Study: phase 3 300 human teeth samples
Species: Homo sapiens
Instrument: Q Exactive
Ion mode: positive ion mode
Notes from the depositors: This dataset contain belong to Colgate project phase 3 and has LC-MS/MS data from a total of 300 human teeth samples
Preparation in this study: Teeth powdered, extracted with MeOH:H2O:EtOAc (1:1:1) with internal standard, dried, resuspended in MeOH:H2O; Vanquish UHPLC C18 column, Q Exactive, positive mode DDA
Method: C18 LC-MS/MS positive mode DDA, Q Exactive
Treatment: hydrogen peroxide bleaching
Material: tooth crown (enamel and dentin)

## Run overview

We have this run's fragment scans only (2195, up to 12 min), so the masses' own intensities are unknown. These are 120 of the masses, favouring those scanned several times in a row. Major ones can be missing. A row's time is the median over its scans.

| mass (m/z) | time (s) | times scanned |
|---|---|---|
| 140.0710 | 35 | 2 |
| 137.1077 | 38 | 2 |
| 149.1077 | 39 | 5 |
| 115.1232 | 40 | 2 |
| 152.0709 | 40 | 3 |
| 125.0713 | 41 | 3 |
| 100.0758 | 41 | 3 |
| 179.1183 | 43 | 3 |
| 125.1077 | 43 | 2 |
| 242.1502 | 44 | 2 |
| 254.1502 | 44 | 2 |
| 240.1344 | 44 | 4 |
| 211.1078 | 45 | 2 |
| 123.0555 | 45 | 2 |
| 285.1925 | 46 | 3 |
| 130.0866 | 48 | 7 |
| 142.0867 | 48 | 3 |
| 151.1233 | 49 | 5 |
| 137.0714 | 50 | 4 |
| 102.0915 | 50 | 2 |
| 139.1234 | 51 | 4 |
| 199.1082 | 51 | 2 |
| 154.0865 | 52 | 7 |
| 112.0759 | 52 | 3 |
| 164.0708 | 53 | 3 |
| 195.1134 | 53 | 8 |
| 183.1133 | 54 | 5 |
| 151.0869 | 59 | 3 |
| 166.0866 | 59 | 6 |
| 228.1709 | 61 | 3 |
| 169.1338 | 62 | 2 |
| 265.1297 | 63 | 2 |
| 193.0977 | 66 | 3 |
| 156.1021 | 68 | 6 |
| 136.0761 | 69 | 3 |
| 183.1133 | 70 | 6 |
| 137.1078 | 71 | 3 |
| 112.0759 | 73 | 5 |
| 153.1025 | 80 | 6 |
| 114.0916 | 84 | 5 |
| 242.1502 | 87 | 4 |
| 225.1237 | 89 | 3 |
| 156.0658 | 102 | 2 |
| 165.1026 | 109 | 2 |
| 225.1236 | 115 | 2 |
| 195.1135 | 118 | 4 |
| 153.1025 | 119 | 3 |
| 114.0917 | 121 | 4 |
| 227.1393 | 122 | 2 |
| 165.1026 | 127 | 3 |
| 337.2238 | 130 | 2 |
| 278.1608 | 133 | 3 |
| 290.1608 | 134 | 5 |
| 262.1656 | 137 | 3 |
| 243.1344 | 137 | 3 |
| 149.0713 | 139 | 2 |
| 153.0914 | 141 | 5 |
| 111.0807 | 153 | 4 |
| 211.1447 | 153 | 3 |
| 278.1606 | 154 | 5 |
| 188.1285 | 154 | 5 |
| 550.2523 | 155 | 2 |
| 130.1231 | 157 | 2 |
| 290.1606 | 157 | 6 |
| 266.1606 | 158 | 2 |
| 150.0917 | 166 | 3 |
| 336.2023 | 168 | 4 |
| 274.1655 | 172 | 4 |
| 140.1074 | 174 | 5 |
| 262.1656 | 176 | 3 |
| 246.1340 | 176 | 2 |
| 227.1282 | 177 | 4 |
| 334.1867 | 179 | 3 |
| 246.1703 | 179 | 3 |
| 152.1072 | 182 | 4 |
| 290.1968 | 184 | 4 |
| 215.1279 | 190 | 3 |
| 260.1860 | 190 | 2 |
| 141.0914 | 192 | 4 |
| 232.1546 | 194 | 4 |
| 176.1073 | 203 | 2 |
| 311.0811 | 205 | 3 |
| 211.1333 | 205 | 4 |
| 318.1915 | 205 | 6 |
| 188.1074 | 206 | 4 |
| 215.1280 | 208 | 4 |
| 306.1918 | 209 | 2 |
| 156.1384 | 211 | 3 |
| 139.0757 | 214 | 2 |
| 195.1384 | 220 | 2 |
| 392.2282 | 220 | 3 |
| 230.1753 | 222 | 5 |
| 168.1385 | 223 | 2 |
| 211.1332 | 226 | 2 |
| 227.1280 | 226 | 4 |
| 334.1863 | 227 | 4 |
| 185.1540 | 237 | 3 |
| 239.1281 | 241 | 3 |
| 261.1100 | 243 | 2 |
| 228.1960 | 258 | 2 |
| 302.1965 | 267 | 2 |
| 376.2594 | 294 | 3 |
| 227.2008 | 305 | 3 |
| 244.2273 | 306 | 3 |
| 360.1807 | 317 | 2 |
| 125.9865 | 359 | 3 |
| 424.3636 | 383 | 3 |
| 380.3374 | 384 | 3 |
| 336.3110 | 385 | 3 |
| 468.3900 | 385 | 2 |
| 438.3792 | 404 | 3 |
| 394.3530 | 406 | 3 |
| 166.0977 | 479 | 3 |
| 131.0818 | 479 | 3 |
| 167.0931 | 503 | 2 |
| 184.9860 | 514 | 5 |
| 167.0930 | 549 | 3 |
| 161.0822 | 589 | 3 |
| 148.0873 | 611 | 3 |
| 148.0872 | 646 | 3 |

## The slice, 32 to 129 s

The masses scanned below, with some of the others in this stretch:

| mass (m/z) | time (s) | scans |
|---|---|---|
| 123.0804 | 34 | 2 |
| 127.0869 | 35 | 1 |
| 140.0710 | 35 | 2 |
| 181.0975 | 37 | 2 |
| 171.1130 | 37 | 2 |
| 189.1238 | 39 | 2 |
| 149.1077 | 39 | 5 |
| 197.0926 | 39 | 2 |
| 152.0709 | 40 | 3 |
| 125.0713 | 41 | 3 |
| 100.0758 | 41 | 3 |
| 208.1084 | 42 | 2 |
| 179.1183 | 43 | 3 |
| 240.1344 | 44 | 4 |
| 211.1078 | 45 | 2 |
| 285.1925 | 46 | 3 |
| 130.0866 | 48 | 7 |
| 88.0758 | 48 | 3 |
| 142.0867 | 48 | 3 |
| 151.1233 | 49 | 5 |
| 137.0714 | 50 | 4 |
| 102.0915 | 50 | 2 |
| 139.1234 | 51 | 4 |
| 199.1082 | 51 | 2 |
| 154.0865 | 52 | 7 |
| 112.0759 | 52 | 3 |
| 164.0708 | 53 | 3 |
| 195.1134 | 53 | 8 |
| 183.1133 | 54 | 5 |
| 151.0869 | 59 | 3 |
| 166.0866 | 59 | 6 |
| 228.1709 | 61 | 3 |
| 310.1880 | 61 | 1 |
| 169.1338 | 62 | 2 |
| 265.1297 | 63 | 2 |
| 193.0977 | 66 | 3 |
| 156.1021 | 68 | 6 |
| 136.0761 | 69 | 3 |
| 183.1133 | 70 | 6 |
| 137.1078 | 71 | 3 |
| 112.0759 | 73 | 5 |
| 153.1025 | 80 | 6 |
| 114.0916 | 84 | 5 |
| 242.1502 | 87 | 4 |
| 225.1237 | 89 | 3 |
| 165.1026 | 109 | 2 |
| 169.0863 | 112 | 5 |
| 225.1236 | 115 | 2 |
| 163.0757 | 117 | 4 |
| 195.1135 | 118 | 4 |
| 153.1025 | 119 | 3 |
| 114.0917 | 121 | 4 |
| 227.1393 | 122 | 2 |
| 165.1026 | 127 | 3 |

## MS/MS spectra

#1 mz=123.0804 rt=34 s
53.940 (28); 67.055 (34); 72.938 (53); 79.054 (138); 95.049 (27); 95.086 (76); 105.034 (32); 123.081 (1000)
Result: Ion C8H11O+, likely [M+H]+ of C8H10O; structure open.
Fragment ions:
67.055 C5H7+ (loss of C3H4O)
79.054 C6H7+ (loss of C2H4O)
95.049 C6H7O+ (loss of C2H4)
95.086 C7H11+ (loss of CO)
123.081 precursor

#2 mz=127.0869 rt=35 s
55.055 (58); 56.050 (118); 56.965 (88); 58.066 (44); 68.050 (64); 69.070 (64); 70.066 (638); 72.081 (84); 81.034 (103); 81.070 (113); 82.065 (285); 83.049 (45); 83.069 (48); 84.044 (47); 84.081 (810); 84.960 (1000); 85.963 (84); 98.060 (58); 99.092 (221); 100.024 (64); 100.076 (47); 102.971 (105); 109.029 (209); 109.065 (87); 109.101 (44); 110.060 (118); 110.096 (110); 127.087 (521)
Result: Ion C6H11N2O+, likely [M+H]+ of C6H10N2O; structure open.
Fragment ions:
55.055 C4H7+ (loss of C2H4N2O)
56.050 C3H6N+ (loss of C3H5NO)
58.066 C3H8N+ (loss of C3H3NO)
68.050 C4H6N+ (loss of C2H5NO)
69.070 C5H9+ (loss of CH2N2O)
70.066 C4H8N+ (loss of C2H3NO)
72.081 C4H10N+ (loss of C2HNO)
81.034 C5H5O+ (loss of CH6N2)
82.065 C5H8N+ (loss of CH3NO)
83.049 C5H7O+ (loss of CH4N2)
84.044 C4H6NO+ (loss of C2H5N)
84.081 C5H10N+ (loss of HNCO)
98.060 C5H8NO+ (loss of CH3N)
99.092 C5H11N2+ (loss of CO)
100.076 C5H10NO+ (loss of HCN)
110.060 C6H8NO+ (loss of NH3)
127.087 precursor

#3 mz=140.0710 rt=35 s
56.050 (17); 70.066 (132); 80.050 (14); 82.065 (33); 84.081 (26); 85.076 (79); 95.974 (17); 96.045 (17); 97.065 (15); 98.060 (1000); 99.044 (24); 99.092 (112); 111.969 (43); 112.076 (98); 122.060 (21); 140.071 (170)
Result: Composition C7H10NO2+; not identified further.
Fragment ions:
70.066 C4H8N+ (loss of C3H2O2)
98.060 C5H8NO+ (loss of C2H2O)
112.076 C6H10NO+ (loss of CO)
140.071 precursor
Possible structures for C7H9NO2 [M+H]+ (probability):
CC(=O)c1oc(C)nc1C 20%
other 80%

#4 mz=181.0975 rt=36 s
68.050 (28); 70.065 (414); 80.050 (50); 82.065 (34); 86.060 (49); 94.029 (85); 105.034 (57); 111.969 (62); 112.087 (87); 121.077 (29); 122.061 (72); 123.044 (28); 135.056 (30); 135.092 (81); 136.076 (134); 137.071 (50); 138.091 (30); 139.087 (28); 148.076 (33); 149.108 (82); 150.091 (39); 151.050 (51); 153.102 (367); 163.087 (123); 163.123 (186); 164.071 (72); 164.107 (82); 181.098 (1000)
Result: Composition C9H13N2O2+; not identified further.
Fragment ions:
68.050 C4H6N+
70.065 C4H8N+
80.050 C5H6N+
82.065 C5H8N+ (loss of C4H5NO2)
86.060 C4H8NO+ (loss of C5H5NO)
94.029 C5H4NO+ (loss of C4H9NO)
105.034 C7H5O+ (loss of C2H8N2O)
121.077 C7H9N2+ (loss of C2H4O2)
122.061 C7H8NO+ (loss of C2H5NO)
123.044 C7H7O2+ (loss of C2H6N2)
135.056 C7H7N2O+ (loss of C2H6O)
135.092 C8H11N2+ (loss of CH2O2)
136.076 C8H10NO+ (loss of CH3NO)
137.071 C7H9N2O+ (loss of C2H4O)
138.091 C8H12NO+ (loss of HNCO)
139.087 C7H11N2O+ (loss of C2H2O)
151.050 C7H7N2O2+ (loss of C2H6)
153.102 C8H13N2O+ (loss of CO)
163.087 C9H11N2O+ (loss of H2O)
164.071 C9H10NO2+ (loss of NH3)
181.098 precursor

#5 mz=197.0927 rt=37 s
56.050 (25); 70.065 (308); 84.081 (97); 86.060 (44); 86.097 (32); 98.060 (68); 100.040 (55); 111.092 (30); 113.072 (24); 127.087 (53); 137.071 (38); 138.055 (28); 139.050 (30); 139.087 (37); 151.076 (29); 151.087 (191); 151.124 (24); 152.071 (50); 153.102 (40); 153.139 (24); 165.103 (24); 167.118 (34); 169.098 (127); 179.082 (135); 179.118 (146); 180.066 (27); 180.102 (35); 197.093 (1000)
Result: Composition C9H13N2O3+; not identified further.
Fragment ions:
56.050 C3H6N+
70.065 C4H8N+
84.081 C5H10N+
86.060 C4H8NO+
98.060 C5H8NO+ (loss of C4H5NO2)
100.040 C4H6NO2+ (loss of C5H7NO)
111.092 C6H11N2+ (loss of C3H2O3)
113.072 C5H9N2O+ (loss of C4H4O2)
127.087 C6H11N2O+ (loss of C3H2O2)
137.071 C7H9N2O+ (loss of C2H4O2)
138.055 C7H8NO2+ (loss of C2H5NO)
139.050 C6H7N2O2+ (loss of C3H6O)
139.087 C7H11N2O+ (loss of C2H2O2)
151.087 C8H11N2O+ (loss of CH2O2)
152.071 C8H10NO2+ (loss of CH3NO)
153.102 C8H13N2O+ (loss of CO2)
169.098 C8H13N2O2+ (loss of CO)
179.082 C9H11N2O2+ (loss of H2O)
180.066 C9H10NO3+ (loss of NH3)
197.093 precursor

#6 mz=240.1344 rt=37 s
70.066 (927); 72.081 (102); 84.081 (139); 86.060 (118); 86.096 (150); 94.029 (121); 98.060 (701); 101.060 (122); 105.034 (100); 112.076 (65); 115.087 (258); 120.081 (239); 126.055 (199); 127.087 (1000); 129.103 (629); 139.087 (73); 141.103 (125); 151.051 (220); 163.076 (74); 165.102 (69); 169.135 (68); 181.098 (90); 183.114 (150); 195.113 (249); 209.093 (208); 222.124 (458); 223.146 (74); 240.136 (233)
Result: Composition C11H18N3O3+; not identified further. Class: Carboxylic acids and derivatives.
Fragment ions:
70.066 C4H8N+
72.081 C4H10N+
84.081 C5H10N+
86.060 C4H8NO+
86.096 C5H12N+
94.029 C5H4NO+
98.060 C5H8NO+
101.060 C5H9O2+
105.034 C7H5O+
112.076 C6H10NO+
115.087 C5H11N2O+
120.081 C8H10N+
126.055 C6H8NO2+
127.087 C6H11N2O+
129.103 C6H13N2O+
139.087 C7H11N2O+
141.103 C7H13N2O+ (loss of C4H5NO2)
151.051 C7H7N2O2+ (loss of C4H11NO)
163.076 C10H11O2+ (loss of CH7N3O)
165.102 C9H13N2O+ (loss of C2H5NO2)
169.135 C9H17N2O+ (loss of C2HNO2)
181.098 C9H13N2O2+ (loss of C2H5NO)
183.114 C9H15N2O2+ (loss of C2H3NO)
195.113 C10H15N2O2+ (loss of CH3NO)
209.093 C10H13N2O3+ (loss of CH5N)
222.124 C11H16N3O2+ (loss of H2O)
240.136 precursor

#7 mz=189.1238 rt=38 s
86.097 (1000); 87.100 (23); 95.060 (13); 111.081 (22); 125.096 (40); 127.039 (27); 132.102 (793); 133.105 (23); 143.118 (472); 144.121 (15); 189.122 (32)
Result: Ion C8H17N2O3+, likely [M+H]+ of C8H16N2O3; structure open. Class: Carboxylic acids and derivatives.
Fragment ions:
86.097 C5H12N+
132.102 C6H14NO2+ (loss of C2H3NO)
143.118 C7H15N2O+ (loss of CH2O2)
189.122 precursor
Possible structures for C8H16N2O3 [M+H]+ (probability):
Gly-Ile, CCC(C)C(NC(=O)CN)C(=O)O 15%
Gly-Leu, CC(C)CC(NC(=O)CN)C(=O)O 12%
other 73%

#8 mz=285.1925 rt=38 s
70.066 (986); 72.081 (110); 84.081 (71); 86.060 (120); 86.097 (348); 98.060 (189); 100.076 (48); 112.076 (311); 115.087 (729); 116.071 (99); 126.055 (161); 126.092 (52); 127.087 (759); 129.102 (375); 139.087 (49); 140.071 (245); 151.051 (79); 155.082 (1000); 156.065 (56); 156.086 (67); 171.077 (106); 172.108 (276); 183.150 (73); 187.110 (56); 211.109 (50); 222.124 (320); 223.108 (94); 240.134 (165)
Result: Ion C13H25N4O3+, likely [M+H]+ of C13H24N4O3; structure open.
Fragment ions:
70.066 C4H8N+
72.081 C4H10N+
84.081 C5H10N+
86.060 C4H8NO+
86.097 C5H12N+
98.060 C5H8NO+
100.076 C5H10NO+
112.076 C6H10NO+
115.087 C5H11N2O+
116.071 C5H10NO2+
126.055 C6H8NO2+
126.092 C7H12NO+
127.087 C6H11N2O+
129.102 C6H13N2O+
139.087 C7H11N2O+
140.071 C7H10NO2+
151.051 C7H7N2O2+
155.082 C7H11N2O2+
156.065 C7H10NO3+
171.077 C7H11N2O3+
172.108 C7H14N3O2+
183.150 C10H19N2O+
211.109 C10H15N2O3+ (loss of C3H10N2)
222.124 C11H16N3O2+
240.134 C11H18N3O3+ (loss of C2H7N)

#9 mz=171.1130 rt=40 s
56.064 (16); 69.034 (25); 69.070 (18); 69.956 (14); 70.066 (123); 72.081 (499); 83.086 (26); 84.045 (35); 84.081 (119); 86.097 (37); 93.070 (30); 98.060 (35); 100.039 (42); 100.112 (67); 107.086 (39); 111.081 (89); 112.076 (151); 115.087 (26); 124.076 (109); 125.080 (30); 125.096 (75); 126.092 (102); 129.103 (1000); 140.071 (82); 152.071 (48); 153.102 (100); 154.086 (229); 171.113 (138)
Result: Composition C8H15N2O2+; not identified further.
Fragment ions:
70.066 C4H8N+
72.081 C4H10N+ (loss of C4H5NO2)
84.081 C5H10N+ (loss of C3H5NO2)
100.039 C4H6NO2+ (loss of C4H9N)
100.112 C6H14N+ (loss of C2HNO2)
111.081 C7H11O+ (loss of CH4N2O)
112.076 C6H10NO+ (loss of C2H5NO)
124.076 C7H10NO+ (loss of CH5NO)
126.092 C7H12NO+ (loss of CH3NO)
129.103 C6H13N2O+ (loss of C2H2O)
140.071 C7H10NO2+ (loss of CH5N)
153.102 C8H13N2O+ (loss of H2O)
154.086 C8H12NO2+ (loss of NH3)
171.113 precursor

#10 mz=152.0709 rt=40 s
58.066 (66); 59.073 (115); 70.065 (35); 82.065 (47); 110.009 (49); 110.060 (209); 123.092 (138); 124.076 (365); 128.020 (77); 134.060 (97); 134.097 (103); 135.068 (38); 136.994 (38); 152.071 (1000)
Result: Ion C8H10NO2+, likely [M+H]+ of C8H9NO2; structure open.
Fragment ions:
70.065 C4H8N+ (loss of C4H2O2)
82.065 C5H8N+ (loss of C3H2O2)
110.060 C6H8NO+ (loss of C2H2O)
124.076 C7H10NO+ (loss of CO)
134.060 C8H8NO+ (loss of H2O)
135.068 C8H9NO+•
152.071 precursor
Possible structures for C8H9NO2 [M+H]+ (probability):
4,7-dihydro-2H-isoindole-1,3-diol, Oc1[nH]c(O)c2c1CC=CC2 6%
2,5,7,8-tetrahydropyrano[3,2-b]pyridin-6-one, O=C1CCC2=C(C=CCO2)N1 6%
7-hydroxy-2,3-dihydro-1H-indolizin-5-one, O=c1cc(O)cc2n1CCC2 6%
other 82%

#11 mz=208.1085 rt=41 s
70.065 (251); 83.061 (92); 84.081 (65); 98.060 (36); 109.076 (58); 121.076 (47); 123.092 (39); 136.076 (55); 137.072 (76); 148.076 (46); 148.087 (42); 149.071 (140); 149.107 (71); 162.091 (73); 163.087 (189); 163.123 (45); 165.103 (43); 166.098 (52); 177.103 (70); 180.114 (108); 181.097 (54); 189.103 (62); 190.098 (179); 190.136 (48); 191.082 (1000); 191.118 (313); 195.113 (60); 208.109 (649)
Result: Composition C10H14N3O2+; not identified further.
Fragment ions:
70.065 C4H8N+
83.061 C4H7N2+
84.081 C5H10N+
109.076 C6H9N2+ (loss of C4H5NO2)
121.076 C7H9N2+ (loss of C3H5NO2)
136.076 C8H10NO+ (loss of C2H4N2O)
137.072 C7H9N2O+ (loss of C3H5NO)
148.076 C9H10NO+ (loss of CH4N2O)
148.087 C8H10N3+ (loss of C2H4O2)
149.071 C8H9N2O+ (loss of C2H5NO)
149.107 C9H13N2+ (loss of CHNO2)
163.087 C9H11N2O+ (loss of CH3NO)
165.103 C9H13N2O+ (loss of HNCO)
166.098 C8H12N3O+ (loss of C2H2O)
180.114 C9H14N3O+ (loss of CO)
181.097 C9H13N2O2+ (loss of HCN)
190.098 C10H12N3O+ (loss of H2O)
191.082 C10H11N2O2+ (loss of NH3)
208.109 precursor

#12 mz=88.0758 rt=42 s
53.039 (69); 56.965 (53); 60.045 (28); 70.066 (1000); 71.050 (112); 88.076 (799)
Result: Composition C4H10NO+; not identified further. Possibly formed in the source.
Fragment ions:
53.039 C4H5+ (loss of H2O + NH3)
70.066 C4H8N+ (loss of H2O)
71.050 C4H7O+ (loss of NH3)
88.076 precursor

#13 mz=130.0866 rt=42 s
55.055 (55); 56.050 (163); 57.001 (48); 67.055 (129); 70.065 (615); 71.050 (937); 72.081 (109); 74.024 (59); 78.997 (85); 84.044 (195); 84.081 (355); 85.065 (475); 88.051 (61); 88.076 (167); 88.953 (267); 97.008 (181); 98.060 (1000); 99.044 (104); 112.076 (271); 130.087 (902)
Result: Ion C6H12NO2+, likely [M+H]+ of C6H11NO2; structure open.
Fragment ions:
55.055 C4H7+ (loss of C2H5NO2)
56.050 C3H6N+ (loss of C3H6O2)
67.055 C5H7+ (loss of CH5NO2)
70.065 C4H8N+ (loss of C2H4O2)
71.050 C4H7O+ (loss of C2H5NO)
72.081 C4H10N+ (loss of C2H2O2)
74.024 C2H4NO2+ (loss of C4H8)
84.044 C4H6NO+ (loss of C2H6O)
84.081 C5H10N+ (loss of CH2O2)
85.065 C5H9O+ (loss of CH3NO)
88.076 C4H10NO+ (loss of C2H2O)
98.060 C5H8NO+ (loss of CH4O)
99.044 C5H7O2+ (loss of CH5N)
112.076 C6H10NO+ (loss of H2O)
130.087 precursor

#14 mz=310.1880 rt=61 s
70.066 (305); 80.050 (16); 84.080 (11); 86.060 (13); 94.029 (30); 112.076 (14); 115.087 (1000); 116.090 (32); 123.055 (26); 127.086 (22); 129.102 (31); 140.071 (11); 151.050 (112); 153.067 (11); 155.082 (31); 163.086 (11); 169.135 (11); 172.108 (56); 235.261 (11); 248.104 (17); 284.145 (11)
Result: By mass alone: 172.108 C7H14N3O2+, 115.087 C5H11N2O+, 70.066 C4H8N+. Often a marker: 70.066 (proline immonium); isomers are possible. Formula candidates: C14H24N5O3+, score 0.32.

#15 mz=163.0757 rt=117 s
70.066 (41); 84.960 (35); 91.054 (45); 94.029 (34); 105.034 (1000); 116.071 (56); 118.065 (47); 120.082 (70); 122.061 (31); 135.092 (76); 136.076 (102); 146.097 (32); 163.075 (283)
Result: Ion C10H11O2+, likely [M+H]+ of C10H10O2; structure open.
Fragment ions:
91.054 C7H7+ (loss of C3H4O2)
105.034 C7H5O+ (loss of C3H6O)
163.075 precursor
Possible structures for C10H10O2 [M+H]+ (probability):
Allyl benzoate, C=CCOC(=O)c1ccccc1 15%
Benzoylacetone, CC(=O)CC(=O)c1ccccc1 15%
1-(7-methoxycyclohepta-1,3,4,6-tetraen-1-yl)ethanone, COC1=CC=C=CC=C1C(C)=O 9%
other 61%

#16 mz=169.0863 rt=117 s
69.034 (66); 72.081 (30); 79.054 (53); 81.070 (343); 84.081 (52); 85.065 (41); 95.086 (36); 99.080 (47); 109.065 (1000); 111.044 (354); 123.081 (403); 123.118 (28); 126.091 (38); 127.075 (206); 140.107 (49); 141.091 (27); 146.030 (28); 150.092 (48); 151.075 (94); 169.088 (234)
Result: Composition C9H13O3+; not identified further.
Fragment ions:
69.034 C4H5O+
79.054 C6H7+ (loss of C3H6O3)
81.070 C6H9+ (loss of C3H4O3)
85.065 C5H9O+ (loss of C4H4O2)
99.080 C6H11O+ (loss of C3H2O2)
109.065 C7H9O+ (loss of C2H4O2)
111.044 C6H7O2+ (loss of C3H6O)
123.081 C8H11O+ (loss of CH2O2)
127.075 C7H11O2+ (loss of C2H2O)
151.075 C9H11O2+ (loss of H2O)
169.088 precursor

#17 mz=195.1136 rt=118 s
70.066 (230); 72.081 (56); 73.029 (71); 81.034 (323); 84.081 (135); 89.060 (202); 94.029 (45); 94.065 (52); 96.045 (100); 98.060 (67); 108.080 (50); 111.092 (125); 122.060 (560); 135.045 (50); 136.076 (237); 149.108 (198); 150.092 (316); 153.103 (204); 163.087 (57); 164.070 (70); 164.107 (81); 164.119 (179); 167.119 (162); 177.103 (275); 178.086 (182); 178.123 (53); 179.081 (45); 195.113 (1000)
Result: Composition C10H15N2O2+; not identified further.
Fragment ions:
70.066 C4H8N+
72.081 C4H10N+
73.029 C3H5O2+
81.034 C5H5O+
84.081 C5H10N+
94.029 C5H4NO+
94.065 C6H8N+
96.045 C5H6NO+ (loss of C5H9NO)
98.060 C5H8NO+ (loss of C5H7NO)
108.080 C7H10N+ (loss of C3H5NO2)
111.092 C6H11N2+ (loss of C4H4O2)
122.060 C7H8NO+ (loss of C3H7NO)
135.045 C8H7O2+ (loss of C2H8N2)
136.076 C8H10NO+ (loss of C2H5NO)
149.108 C9H13N2+ (loss of CH2O2)
150.092 C9H12NO+ (loss of CH3NO)
153.103 C8H13N2O+ (loss of C2H2O)
163.087 C9H11N2O+ (loss of CH4O)
164.070 C9H10NO2+ (loss of CH5N)
167.119 C9H15N2O+ (loss of CO)
177.103 C10H13N2O+ (loss of H2O)
178.086 C10H12NO2+ (loss of NH3)
179.081 C9H11N2O2+ (loss of CH4)
195.113 precursor

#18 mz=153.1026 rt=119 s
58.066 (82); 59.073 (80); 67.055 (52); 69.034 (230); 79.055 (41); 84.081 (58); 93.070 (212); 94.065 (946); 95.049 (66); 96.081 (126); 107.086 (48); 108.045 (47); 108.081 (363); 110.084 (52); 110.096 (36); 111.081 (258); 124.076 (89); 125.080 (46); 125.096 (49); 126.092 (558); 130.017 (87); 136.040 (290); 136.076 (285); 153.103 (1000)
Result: Composition C8H13N2O+; not identified further.
Fragment ions:
58.066 C3H8N+ (loss of C5H5NO)
67.055 C5H7+ (loss of C3H6N2O)
69.034 C4H5O+ (loss of C4H8N2)
79.055 C6H7+ (loss of C2H6N2O)
84.081 C5H10N+ (loss of C3H3NO)
93.070 C7H9+ (loss of CH4N2O)
94.065 C6H8N+ (loss of C2H5NO)
95.049 C6H7O+ (loss of C2H6N2)
96.081 C6H10N+ (loss of C2H3NO)
108.045 C6H6NO+ (loss of C2H7N)
108.081 C7H10N+ (loss of CH3NO)
111.081 C7H11O+ (loss of CH2N2)
124.076 C7H10NO+ (loss of CH3N)
126.092 C7H12NO+ (loss of HCN)
136.076 C8H10NO+ (loss of NH3)
153.103 precursor

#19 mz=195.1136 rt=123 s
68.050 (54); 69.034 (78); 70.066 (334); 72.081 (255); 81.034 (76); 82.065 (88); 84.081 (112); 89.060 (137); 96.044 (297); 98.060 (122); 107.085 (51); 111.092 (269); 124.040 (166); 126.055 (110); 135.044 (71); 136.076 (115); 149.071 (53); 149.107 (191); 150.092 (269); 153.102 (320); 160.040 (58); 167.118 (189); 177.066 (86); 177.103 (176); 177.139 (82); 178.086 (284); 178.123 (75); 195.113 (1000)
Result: Composition C10H15N2O2+; not identified further.
Fragment ions:
68.050 C4H6N+
69.034 C4H5O+
70.066 C4H8N+
72.081 C4H10N+
81.034 C5H5O+
82.065 C5H8N+
84.081 C5H10N+
96.044 C5H6NO+ (loss of C5H9NO)
98.060 C5H8NO+ (loss of C5H7NO)
107.085 C8H11+ (loss of C2H4N2O2)
111.092 C6H11N2+ (loss of C4H4O2)
124.040 C6H6NO2+ (loss of C4H9N)
126.055 C6H8NO2+ (loss of C4H7N)
135.044 C8H7O2+ (loss of C2H8N2)
136.076 C8H10NO+ (loss of C2H5NO)
149.071 C8H9N2O+ (loss of C2H6O)
149.107 C9H13N2+ (loss of CH2O2)
150.092 C9H12NO+ (loss of CH3NO)
153.102 C8H13N2O+ (loss of C2H2O)
167.118 C9H15N2O+ (loss of CO)
177.103 C10H13N2O+ (loss of H2O)
178.086 C10H12NO2+ (loss of NH3)
195.113 precursor

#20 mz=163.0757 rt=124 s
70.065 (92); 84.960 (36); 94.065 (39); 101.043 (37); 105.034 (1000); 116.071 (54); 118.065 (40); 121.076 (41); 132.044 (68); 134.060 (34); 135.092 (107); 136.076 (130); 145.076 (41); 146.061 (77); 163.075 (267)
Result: Composition C10H11O2+; not identified further.
Fragment ions:
105.034 C7H5O+ (loss of C3H6O)
163.075 precursor
Possible structures for C10H10O2 [M+H]+ (probability):
Benzoylacetone, CC(=O)CC(=O)c1ccccc1 27%
Allyl benzoate, C=CCOC(=O)c1ccccc1 6%
other 67%

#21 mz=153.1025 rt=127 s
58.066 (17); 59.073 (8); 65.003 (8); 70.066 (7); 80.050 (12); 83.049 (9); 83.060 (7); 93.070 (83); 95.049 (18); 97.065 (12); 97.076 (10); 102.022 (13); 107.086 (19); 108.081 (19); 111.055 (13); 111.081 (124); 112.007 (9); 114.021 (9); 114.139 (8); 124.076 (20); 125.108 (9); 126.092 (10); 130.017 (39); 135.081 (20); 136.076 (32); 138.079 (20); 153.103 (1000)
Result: Composition C8H13N2O+; not identified further.
Fragment ions:
58.066 C3H8N+ (loss of C5H5NO)
70.066 C4H8N+ (loss of C4H5NO)
80.050 C5H6N+ (loss of C3H7NO)
83.049 C5H7O+ (loss of C3H6N2)
83.060 C4H7N2+ (loss of C4H6O)
93.070 C7H9+ (loss of CH4N2O)
95.049 C6H7O+ (loss of C2H6N2)
97.065 C6H9O+ (loss of C2H4N2)
97.076 C5H9N2+ (loss of C3H4O)
108.081 C7H10N+ (loss of CH3NO)
111.055 C5H7N2O+ (loss of C3H6)
111.081 C7H11O+ (loss of CH2N2)
124.076 C7H10NO+ (loss of CH3N)
125.108 C7H13N2+ (loss of CO)
126.092 C7H12NO+ (loss of HCN)
136.076 C8H10NO+ (loss of NH3)
138.079 C7H10N2O+•
153.103 precursor

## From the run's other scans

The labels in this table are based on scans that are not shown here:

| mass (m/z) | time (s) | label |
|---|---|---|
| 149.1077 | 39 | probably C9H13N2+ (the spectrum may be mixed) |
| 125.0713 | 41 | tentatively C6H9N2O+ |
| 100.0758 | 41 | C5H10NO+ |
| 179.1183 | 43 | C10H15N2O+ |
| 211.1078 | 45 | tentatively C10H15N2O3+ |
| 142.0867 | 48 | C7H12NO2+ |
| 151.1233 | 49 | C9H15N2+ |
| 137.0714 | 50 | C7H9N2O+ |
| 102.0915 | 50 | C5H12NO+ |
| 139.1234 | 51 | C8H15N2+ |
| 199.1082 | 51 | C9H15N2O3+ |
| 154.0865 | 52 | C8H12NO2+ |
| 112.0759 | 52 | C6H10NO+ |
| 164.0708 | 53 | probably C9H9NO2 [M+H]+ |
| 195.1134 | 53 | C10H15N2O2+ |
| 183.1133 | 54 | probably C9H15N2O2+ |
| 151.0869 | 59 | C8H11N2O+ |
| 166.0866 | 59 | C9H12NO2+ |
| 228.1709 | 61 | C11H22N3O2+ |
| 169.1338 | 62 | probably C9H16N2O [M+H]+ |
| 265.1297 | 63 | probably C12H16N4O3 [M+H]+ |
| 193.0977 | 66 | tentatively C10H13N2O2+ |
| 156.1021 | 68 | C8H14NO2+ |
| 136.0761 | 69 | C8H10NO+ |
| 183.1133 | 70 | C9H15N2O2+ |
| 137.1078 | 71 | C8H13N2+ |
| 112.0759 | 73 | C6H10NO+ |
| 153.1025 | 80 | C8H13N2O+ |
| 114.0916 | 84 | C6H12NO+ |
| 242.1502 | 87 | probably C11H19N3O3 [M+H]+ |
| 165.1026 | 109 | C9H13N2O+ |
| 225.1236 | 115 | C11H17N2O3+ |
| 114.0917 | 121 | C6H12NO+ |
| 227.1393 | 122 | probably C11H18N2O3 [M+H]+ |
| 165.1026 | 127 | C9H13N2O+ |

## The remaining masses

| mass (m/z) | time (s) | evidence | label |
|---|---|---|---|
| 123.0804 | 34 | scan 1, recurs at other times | probably C8H10O [M+H]+ (perhaps background, or a peak's tail) |
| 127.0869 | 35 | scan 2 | probably C6H10N2O [M+H]+ |
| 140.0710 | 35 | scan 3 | C7H10NO2+ |
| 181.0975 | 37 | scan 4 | C9H13N2O2+ |
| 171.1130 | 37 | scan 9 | C8H15N2O2+ |
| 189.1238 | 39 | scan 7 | probably C8H16N2O3 [M+H]+ |
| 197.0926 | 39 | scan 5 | C9H13N2O3+ |
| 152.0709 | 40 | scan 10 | probably C8H9NO2 [M+H]+ |
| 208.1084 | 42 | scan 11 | C10H14N3O2+ |
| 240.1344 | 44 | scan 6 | C11H18N3O3+ |
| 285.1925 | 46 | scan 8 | probably C13H24N4O3 [M+H]+ |
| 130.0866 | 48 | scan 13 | probably C6H11NO2 [M+H]+ |
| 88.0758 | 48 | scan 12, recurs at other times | C4H10NO+ (perhaps background, or a peak's tail) |
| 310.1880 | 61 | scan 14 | no label |
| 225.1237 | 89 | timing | probably [M+H-NH3]+ of the molecule that gives 242.1502 (C11H19N3O3) |
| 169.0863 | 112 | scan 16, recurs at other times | C9H13O3+ (perhaps background, or a peak's tail) |
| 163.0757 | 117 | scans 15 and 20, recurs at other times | probably C10H10O2 [M+H]+ (perhaps background, or a peak's tail) |
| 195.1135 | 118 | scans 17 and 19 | C10H15N2O2+ |
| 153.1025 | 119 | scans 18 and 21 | C8H13N2O+ |

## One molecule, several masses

- At 87 s, 2 masses probably come from one molecule, C11H19N3O3: 242.1502 [M+H]+ and 225.1237 [M+H-NH3]+.